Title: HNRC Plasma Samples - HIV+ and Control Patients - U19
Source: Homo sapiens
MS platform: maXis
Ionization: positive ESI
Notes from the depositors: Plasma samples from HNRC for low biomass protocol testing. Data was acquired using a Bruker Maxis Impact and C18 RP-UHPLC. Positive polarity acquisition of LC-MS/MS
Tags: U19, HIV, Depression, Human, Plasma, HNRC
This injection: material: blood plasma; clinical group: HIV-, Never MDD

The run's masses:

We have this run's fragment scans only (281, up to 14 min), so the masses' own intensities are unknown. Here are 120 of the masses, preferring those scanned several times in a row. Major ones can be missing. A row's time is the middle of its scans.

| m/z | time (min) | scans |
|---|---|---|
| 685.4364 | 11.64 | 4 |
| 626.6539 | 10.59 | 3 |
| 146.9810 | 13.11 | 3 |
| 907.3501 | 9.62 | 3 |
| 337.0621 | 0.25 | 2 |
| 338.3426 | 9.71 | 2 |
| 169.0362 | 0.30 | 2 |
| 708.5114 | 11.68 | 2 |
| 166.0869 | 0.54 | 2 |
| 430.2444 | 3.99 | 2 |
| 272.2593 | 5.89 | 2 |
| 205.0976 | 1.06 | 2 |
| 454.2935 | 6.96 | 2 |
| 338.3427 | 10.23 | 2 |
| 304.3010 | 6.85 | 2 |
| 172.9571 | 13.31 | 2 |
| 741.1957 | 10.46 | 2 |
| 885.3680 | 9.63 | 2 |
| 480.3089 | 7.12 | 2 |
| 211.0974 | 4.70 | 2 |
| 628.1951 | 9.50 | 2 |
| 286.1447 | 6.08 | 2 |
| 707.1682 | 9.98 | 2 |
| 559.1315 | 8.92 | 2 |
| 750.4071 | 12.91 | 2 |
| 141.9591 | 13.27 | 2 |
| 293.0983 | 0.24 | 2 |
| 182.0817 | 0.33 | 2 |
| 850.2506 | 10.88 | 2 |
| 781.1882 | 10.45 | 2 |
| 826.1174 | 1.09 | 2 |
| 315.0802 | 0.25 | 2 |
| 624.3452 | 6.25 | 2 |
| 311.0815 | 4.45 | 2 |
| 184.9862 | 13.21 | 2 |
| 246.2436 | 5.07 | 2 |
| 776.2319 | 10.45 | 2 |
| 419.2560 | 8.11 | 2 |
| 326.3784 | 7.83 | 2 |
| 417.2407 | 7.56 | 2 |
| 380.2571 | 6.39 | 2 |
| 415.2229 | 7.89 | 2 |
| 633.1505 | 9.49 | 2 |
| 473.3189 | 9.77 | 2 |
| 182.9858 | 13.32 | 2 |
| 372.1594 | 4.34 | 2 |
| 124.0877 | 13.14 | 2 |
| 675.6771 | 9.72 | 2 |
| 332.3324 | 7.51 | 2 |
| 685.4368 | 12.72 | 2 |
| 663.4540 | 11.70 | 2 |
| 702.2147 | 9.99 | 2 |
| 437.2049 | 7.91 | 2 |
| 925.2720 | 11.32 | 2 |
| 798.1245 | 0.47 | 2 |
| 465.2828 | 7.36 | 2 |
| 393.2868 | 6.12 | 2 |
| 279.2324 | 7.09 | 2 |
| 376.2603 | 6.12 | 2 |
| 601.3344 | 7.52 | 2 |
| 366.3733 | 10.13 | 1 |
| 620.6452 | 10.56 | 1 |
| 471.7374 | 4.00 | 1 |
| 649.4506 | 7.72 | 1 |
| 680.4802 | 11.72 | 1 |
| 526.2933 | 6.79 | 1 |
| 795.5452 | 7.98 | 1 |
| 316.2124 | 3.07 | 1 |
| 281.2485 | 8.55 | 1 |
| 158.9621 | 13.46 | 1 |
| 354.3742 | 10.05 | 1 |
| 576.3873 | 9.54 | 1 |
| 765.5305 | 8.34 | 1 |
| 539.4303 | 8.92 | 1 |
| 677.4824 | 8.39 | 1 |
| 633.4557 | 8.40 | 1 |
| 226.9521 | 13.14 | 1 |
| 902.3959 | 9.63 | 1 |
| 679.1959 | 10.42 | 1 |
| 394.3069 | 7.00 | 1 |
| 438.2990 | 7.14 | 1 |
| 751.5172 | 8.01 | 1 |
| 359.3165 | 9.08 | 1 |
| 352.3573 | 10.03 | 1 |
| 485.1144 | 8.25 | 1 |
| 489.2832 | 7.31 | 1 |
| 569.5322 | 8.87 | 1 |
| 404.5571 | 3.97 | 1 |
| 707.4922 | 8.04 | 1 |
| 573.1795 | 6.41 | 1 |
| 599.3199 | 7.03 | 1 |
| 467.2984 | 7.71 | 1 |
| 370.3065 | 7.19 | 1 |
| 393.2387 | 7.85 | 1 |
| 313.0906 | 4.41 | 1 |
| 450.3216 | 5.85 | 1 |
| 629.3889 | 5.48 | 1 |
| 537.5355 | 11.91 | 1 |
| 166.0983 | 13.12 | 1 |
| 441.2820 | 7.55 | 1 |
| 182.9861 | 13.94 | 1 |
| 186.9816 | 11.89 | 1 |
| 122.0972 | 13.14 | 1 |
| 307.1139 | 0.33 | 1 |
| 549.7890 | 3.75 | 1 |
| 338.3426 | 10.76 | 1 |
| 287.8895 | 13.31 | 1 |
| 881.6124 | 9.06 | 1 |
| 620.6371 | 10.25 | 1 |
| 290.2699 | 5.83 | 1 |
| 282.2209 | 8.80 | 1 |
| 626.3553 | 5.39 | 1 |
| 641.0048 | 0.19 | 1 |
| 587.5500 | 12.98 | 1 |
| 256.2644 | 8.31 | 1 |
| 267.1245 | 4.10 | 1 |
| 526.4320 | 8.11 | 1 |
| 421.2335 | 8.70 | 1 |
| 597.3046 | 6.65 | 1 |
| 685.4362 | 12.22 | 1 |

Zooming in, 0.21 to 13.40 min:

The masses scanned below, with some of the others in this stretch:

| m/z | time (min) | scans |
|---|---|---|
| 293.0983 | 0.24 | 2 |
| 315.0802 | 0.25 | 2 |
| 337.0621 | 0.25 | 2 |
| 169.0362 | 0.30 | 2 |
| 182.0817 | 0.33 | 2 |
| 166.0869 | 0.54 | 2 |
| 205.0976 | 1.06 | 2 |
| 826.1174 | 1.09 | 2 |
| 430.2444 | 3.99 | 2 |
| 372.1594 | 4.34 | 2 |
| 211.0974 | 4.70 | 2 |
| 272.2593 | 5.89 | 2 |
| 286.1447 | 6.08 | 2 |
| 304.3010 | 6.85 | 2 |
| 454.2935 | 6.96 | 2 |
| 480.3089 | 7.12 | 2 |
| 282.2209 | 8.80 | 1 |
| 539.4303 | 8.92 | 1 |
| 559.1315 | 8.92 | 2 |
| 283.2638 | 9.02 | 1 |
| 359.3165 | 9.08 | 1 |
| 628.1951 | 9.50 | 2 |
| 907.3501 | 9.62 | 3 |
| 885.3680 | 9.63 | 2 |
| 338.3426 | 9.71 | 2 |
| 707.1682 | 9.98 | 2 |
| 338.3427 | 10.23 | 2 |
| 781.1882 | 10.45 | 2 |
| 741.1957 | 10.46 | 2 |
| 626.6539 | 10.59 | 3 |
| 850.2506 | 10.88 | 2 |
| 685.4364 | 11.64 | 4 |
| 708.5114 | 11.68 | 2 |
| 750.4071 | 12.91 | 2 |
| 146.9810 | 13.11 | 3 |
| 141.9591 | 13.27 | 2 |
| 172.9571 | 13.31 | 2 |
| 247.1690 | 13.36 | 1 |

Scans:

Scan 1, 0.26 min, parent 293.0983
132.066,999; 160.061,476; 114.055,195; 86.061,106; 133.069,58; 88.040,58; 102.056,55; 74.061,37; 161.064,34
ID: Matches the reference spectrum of EDTA. Formula C10H16N2O8, ion [M+H]+, structure O=C(O)CN(CCN(CC(=O)O)CC(=O)O)CC(=O)O. Compound class: Organic acids and derivatives > Carboxylic acids and derivatives.
Peak formulas, by exact mass: 74.061 C3H8NO+; 86.061 C4H8NO+; 88.040 C3H6NO2+; 102.056 C4H8NO2+; 114.055 C5H8NO2+; 132.066 C5H10NO3+; 160.061 C6H10NO4+ from *CCN(CC(=O)O)CC(=O)O

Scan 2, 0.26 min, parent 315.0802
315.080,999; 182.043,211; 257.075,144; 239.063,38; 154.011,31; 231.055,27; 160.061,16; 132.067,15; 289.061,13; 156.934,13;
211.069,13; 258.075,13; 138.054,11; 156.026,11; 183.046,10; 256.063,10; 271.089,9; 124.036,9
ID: Elutes with scan 1, and together they fit one molecule, C10H16N2O8, as [M+H]+ there and [M+Na]+ here. Formula C10H16N2O8, ion [M+Na]+. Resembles EDTA (O=C(O)CN(CCN(CC(=O)O)CC(=O)O)CC(=O)O) but not peak for peak; possibly an isomer. Belongs to Organic acids and derivatives / Carboxylic acids and derivatives.
Peak formulas, by exact mass: 138.054 C5H9NNaO2+; 154.011 C4H5NNaO4+; 156.026 C4H7NNaO4+; 182.043 C6H9NNaO4+; 239.063 C8H12N2NaO5+ (loss of C2H4O3); 257.075 C8H14N2NaO6+ (loss of C2H2O2); 315.080 precursor

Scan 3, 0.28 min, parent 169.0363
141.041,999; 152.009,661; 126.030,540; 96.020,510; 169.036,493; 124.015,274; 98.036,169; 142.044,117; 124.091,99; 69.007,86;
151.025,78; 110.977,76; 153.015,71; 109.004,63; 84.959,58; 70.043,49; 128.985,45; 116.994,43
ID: Level 2: Uric acid | C5H4N4O3 | [M+H]+ | O=c1[nH]c(=O)c2[nH]c(=O)[nH]c2[nH]1. (Organoheterocyclic compounds > Imidazopyrimidines).
Peak formulas, by exact mass: 96.020 C3H2N3O+ (loss of C2H3NO2); 98.036 C3H4N3O+ (loss of C2HNO2); 124.015 C4H2N3O2+ (loss of CH3NO); 126.030 C4H4N3O2+ (loss of HNCO); 141.041 C4H5N4O2+ (loss of CO); 151.025 C5H3N4O2+ (loss of H2O); 169.036 precursor

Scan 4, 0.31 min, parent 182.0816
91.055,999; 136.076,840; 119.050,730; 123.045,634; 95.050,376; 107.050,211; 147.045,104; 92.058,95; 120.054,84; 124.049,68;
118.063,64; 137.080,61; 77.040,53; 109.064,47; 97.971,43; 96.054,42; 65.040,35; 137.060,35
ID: Tyrosine, C9H11NO3, [M+H]+, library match (level 2). SMILES NC(Cc1ccc(O)cc1)C(=O)O.
Peak formulas, by exact mass: 91.055 C7H7+ benzyl/tropylium; 95.050 C6H7O+ from *c1ccc(O)cc1; 107.050 C7H7O+ hydroxybenzyl; 109.064 C7H9O+ from *Cc1ccc(O)cc1; 119.050 C8H7O+ (loss of CH5NO2); 123.045 C7H7O2+ (loss of C2H5NO); 136.076 C8H10NO+ tyrosine immonium; 137.060 C8H9O2+ (loss of CH3NO); 147.045 C9H7O2+ (loss of H2O + NH3)

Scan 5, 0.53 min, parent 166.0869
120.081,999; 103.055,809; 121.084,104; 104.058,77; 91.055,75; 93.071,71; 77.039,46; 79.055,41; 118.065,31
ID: [M+H]+ of Phenylalanine (C9H11NO2); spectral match. NC(Cc1ccccc1)C(=O)O No standard was run, so an isomer is possible. Compound class: Carboxylic acids and derivatives.
Peak formulas, by exact mass: 79.055 C6H7+ from *c1ccccc1; 91.055 C7H7+ benzyl/tropylium; 93.071 C7H9+ from *Cc1ccccc1; 103.055 C8H7+ (loss of CH5NO2); 118.065 C8H8N+ (loss of CH4O2); 120.081 C8H10N+ phenylalanine immonium

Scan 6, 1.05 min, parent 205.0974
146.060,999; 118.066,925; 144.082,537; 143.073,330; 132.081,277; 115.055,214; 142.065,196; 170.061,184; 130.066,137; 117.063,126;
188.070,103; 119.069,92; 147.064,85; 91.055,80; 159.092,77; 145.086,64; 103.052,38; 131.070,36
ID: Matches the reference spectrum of Tryptophan. Formula C11H12N2O2, ion [M+H]+, structure NC(Cc1c[nH]c2ccccc12)C(=O)O.
Peak formulas, by exact mass: 91.055 C7H7+; 115.055 C9H7+ (loss of C2H6N2O2); 118.066 C8H8N+ from *c1c[nH]c2ccccc12; 130.066 C9H8N+ indolylmethyl (quinolinium); 132.081 C9H10N+ from *Cc1c[nH]c2ccccc12; 142.065 C10H8N+ (loss of CH5NO2); 143.073 C10H9N+•; 144.082 C10H10N+ (loss of CH3NO2); 146.060 C9H8NO+ (loss of C2H5NO); 159.092 C10H11N2+ tryptophan immonium; 170.061 C11H8NO+ (loss of H2O + NH3)

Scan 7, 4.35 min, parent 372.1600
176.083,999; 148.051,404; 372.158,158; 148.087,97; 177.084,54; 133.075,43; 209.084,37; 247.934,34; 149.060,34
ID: Neutral formula C19H22ClN5O ([M+H]+); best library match Trazodone, SMILES O=c1n(CCCN2CCN(c3cccc(Cl)c3)CC2)nc2ccccn12. Class: Diazinanes.
Peak formulas, by exact mass: 148.051 C7H6N3O+ from *Cn1nc2ccccn2c1=O; 148.087 C8H10N3+; 176.083 C9H10N3O+ from *CCCn1nc2ccccn2c1=O; 372.158 precursor

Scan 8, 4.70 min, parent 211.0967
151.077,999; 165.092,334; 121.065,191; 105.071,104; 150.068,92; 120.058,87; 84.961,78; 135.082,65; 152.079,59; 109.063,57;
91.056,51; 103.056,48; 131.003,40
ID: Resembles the [M+H]+ spectrum of (3,5-dimethoxyphenyl)methan-1-ol (COc1cc(CO)cc(OC)c1, m/z 169.0859); the precursor differs by +C2H2O. Likely C11H14O4, observed as [M+H]+. The formula is firmer than the structure.
Peak formulas, by exact mass: 121.065 C8H9O+ (loss of C3H6O3); 135.082 C9H11O+ (loss of C2H4O3); 151.077 C9H11O2+ (loss of C2H4O2); 165.092 C10H13O2+ (loss of CH2O2)

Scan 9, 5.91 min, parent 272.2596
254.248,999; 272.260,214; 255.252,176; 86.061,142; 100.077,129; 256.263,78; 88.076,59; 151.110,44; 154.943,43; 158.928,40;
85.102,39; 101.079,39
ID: Ion C16H34NO2+, likely [M+H]+ of C16H33NO2; structure open. (p = 0.79).
Possible structures for C16H33NO2 [M+H]+ (probability): CCCCCCCCCCCCN1CCOC(O)C1 (in silico) 0.11; none of these 0.89
Peak formulas, by exact mass: 86.061 C4H8NO+; 88.076 C4H10NO+; 100.077 C5H10NO+; 254.248 C16H32NO+ (loss of H2O); 272.260 precursor

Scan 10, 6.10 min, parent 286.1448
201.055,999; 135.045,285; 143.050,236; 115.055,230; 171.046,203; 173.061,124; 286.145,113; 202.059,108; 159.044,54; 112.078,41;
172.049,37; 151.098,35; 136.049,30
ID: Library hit: Piperine; C17H19NO3; [M+H]+; c12ccc(C=CC=CC(=O)N3CCCCC3)cc1OCO2. No standard was run, so an isomer is possible. Belongs to Alkaloids and derivatives.
Peak formulas, by exact mass: 115.055 C9H7+; 135.045 C8H7O2+; 143.050 C10H7O+; 159.044 C10H7O2+; 171.046 C11H7O2+; 173.061 C11H9O2+ from *C=CC=Cc1ccc2c(c1)OCO2; 201.055 C12H9O3+ from *C(=O)C=CC=Cc1ccc2c(c1)OCO2; 286.145 precursor

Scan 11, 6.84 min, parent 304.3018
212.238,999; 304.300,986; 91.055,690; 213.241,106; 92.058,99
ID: [M]+ of C21H38N: Benzododecinium, CCCCCCCCCCCC[N+](C)(C)Cc1ccccc1, or an isomer much like it. (p = 0.97). Likely class: Benzene and substituted derivatives.
Peak formulas, by exact mass: 91.055 C7H7+; 212.238 C14H30N+ (loss of C7H8); 304.300 precursor

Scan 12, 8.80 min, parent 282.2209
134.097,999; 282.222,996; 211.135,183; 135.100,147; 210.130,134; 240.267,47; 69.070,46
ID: Tentatively N-phenyl-4-(2,4,4-trimethylpentan-2-yl)aniline, CC(C)(C)CC(C)(C)c1ccc(Nc2ccccc2)cc1 (C20H27N, [M+H]+). (p = 0.58).
Possible structures for C20H27N [M+H]+ (probability): N-phenyl-4-(2,4,4-trimethylpentan-2-yl)aniline, CC(C)(C)CC(C)(C)c1ccc(Nc2ccccc2)cc1 0.58; DBDPA, CC(C)(C)c1ccc(Nc2ccc(C(C)(C)C)cc2)cc1 0.10; 4-(2-methylheptan-2-yl)-N-phenylaniline, CCCCCC(C)(C)c1ccc(Nc2ccccc2)cc1 0.06; none of these 0.26
Peak formulas, by exact mass: 69.070 C5H9+; 134.097 C9H12N+; 210.130 C15H16N+ (loss of C5H12); 211.135 C15H17N+•; 282.222 precursor

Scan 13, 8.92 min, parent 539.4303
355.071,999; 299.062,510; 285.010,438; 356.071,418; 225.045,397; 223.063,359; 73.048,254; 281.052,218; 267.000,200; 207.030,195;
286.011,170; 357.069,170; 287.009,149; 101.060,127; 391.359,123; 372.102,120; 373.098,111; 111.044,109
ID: No confident match or formula.

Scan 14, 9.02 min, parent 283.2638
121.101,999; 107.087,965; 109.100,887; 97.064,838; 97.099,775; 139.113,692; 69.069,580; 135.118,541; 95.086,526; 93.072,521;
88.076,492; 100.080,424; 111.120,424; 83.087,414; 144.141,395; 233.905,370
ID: Ion formula C18H35O2+; adduct and structure open. A better scan would help confirm this.

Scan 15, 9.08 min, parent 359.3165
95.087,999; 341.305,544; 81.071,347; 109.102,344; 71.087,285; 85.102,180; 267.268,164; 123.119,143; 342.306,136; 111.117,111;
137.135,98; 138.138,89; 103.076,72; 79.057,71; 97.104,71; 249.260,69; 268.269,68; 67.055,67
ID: Likely the lipid MG 18:0 (C21H42O4, [M+H]+). (p = 0.72).
Peak formulas, by exact mass: 67.055 C5H7+; 71.087 C5H11+; 85.102 C6H13+; 95.087 C7H11+; 103.076 C5H11O2+; 109.102 C8H13+; 111.117 C8H15+; 249.260 C18H33+; 267.268 C18H35O+ (loss of C3H8O3); 341.305 C21H41O3+ (loss of H2O)

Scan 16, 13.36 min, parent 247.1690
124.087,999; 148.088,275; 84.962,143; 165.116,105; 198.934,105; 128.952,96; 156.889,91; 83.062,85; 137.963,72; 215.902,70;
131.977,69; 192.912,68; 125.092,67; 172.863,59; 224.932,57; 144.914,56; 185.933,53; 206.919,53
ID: Best ion formula, uncertain: C16H23O2+.

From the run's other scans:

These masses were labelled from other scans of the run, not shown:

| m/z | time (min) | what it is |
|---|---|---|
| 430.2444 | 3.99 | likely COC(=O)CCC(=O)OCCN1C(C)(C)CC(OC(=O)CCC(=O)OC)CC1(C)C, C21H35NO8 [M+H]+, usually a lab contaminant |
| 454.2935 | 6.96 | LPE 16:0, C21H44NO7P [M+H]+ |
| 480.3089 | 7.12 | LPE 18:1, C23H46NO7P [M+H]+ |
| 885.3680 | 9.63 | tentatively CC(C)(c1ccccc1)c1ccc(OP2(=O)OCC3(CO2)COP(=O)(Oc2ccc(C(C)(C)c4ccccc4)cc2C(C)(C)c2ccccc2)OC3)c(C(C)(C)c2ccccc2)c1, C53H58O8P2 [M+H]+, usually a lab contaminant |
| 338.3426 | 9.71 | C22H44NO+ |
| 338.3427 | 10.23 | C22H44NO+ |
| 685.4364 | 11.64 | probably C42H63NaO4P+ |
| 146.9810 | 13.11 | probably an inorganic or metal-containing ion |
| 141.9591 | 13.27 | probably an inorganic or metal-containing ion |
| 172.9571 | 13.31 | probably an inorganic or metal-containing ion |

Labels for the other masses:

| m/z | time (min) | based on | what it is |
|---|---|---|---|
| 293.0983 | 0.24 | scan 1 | putatively EDTA, C10H16N2O8 [M+H]+, usually a lab contaminant |
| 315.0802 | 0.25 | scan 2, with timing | probably [M+Na]+ of the molecule that gives 293.0983 (putatively EDTA), usually a lab contaminant |
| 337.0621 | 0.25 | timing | probably [M+2Na-H]+ of the molecule that gives 293.0983 (putatively EDTA), usually a lab contaminant |
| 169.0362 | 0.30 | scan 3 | putatively Uric acid, C5H4N4O3 [M+H]+ |
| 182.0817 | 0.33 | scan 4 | putatively Tyrosine, C9H11NO3 [M+H]+ |
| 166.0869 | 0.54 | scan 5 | putatively Phenylalanine, C9H11NO2 [M+H]+ |
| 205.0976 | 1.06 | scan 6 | putatively Tryptophan, C11H12N2O2 [M+H]+ |
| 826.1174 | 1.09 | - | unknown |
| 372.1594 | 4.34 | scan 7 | putatively Trazodone, C19H22ClN5O [M+H]+ |
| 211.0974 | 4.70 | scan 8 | probably C11H14O4 [M+H]+ |
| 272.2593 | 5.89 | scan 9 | probably C16H33NO2 [M+H]+ |
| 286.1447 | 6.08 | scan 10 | putatively Piperine, C17H19NO3 [M+H]+ |
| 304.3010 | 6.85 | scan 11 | Benzododecinium or an isomer, C21H38N [M]+, usually a lab contaminant |
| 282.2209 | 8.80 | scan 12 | tentatively N-phenyl-4-(2,4,4-trimethylpentan-2-yl)aniline, C20H27N [M+H]+, usually a lab contaminant |
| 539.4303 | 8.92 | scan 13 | unknown |
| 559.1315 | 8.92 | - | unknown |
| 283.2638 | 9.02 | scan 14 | probably C18H35O2+ |
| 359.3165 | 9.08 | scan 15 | likely MG 18:0, C21H42O4 [M+H]+ |
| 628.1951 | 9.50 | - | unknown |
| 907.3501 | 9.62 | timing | probably [M+Na]+ of the molecule that gives 885.3680 (C53H58O8P2), usually a lab contaminant |
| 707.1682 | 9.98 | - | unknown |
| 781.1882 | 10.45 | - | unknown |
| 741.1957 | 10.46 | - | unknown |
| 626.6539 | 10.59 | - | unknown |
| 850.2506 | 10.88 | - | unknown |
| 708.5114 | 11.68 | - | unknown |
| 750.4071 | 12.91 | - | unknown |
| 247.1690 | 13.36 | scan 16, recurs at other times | tentatively C16H23O2+ (perhaps background, or a peak's tail) |

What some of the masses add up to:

- At 0.24 min, 3 masses probably come from one molecule, putatively EDTA (C10H16N2O8), usually a lab contaminant: 293.0983 [M+H]+, 315.0802 [M+Na]+ and 337.0621 [M+2Na-H]+.
- At 9.63 min, 2 masses probably come from one molecule, tentatively CC(C)(c1ccccc1)c1ccc(OP2(=O)OCC3(CO2)COP(=O)(Oc2ccc(C(C)(C)c4ccccc4)cc2C(C)(C)c2ccccc2)OC3)c(C(C)(C)c2ccccc2)c1 (C53H58O8P2), usually a lab contaminant: 885.3680 [M+H]+ and 907.3501 [M+Na]+.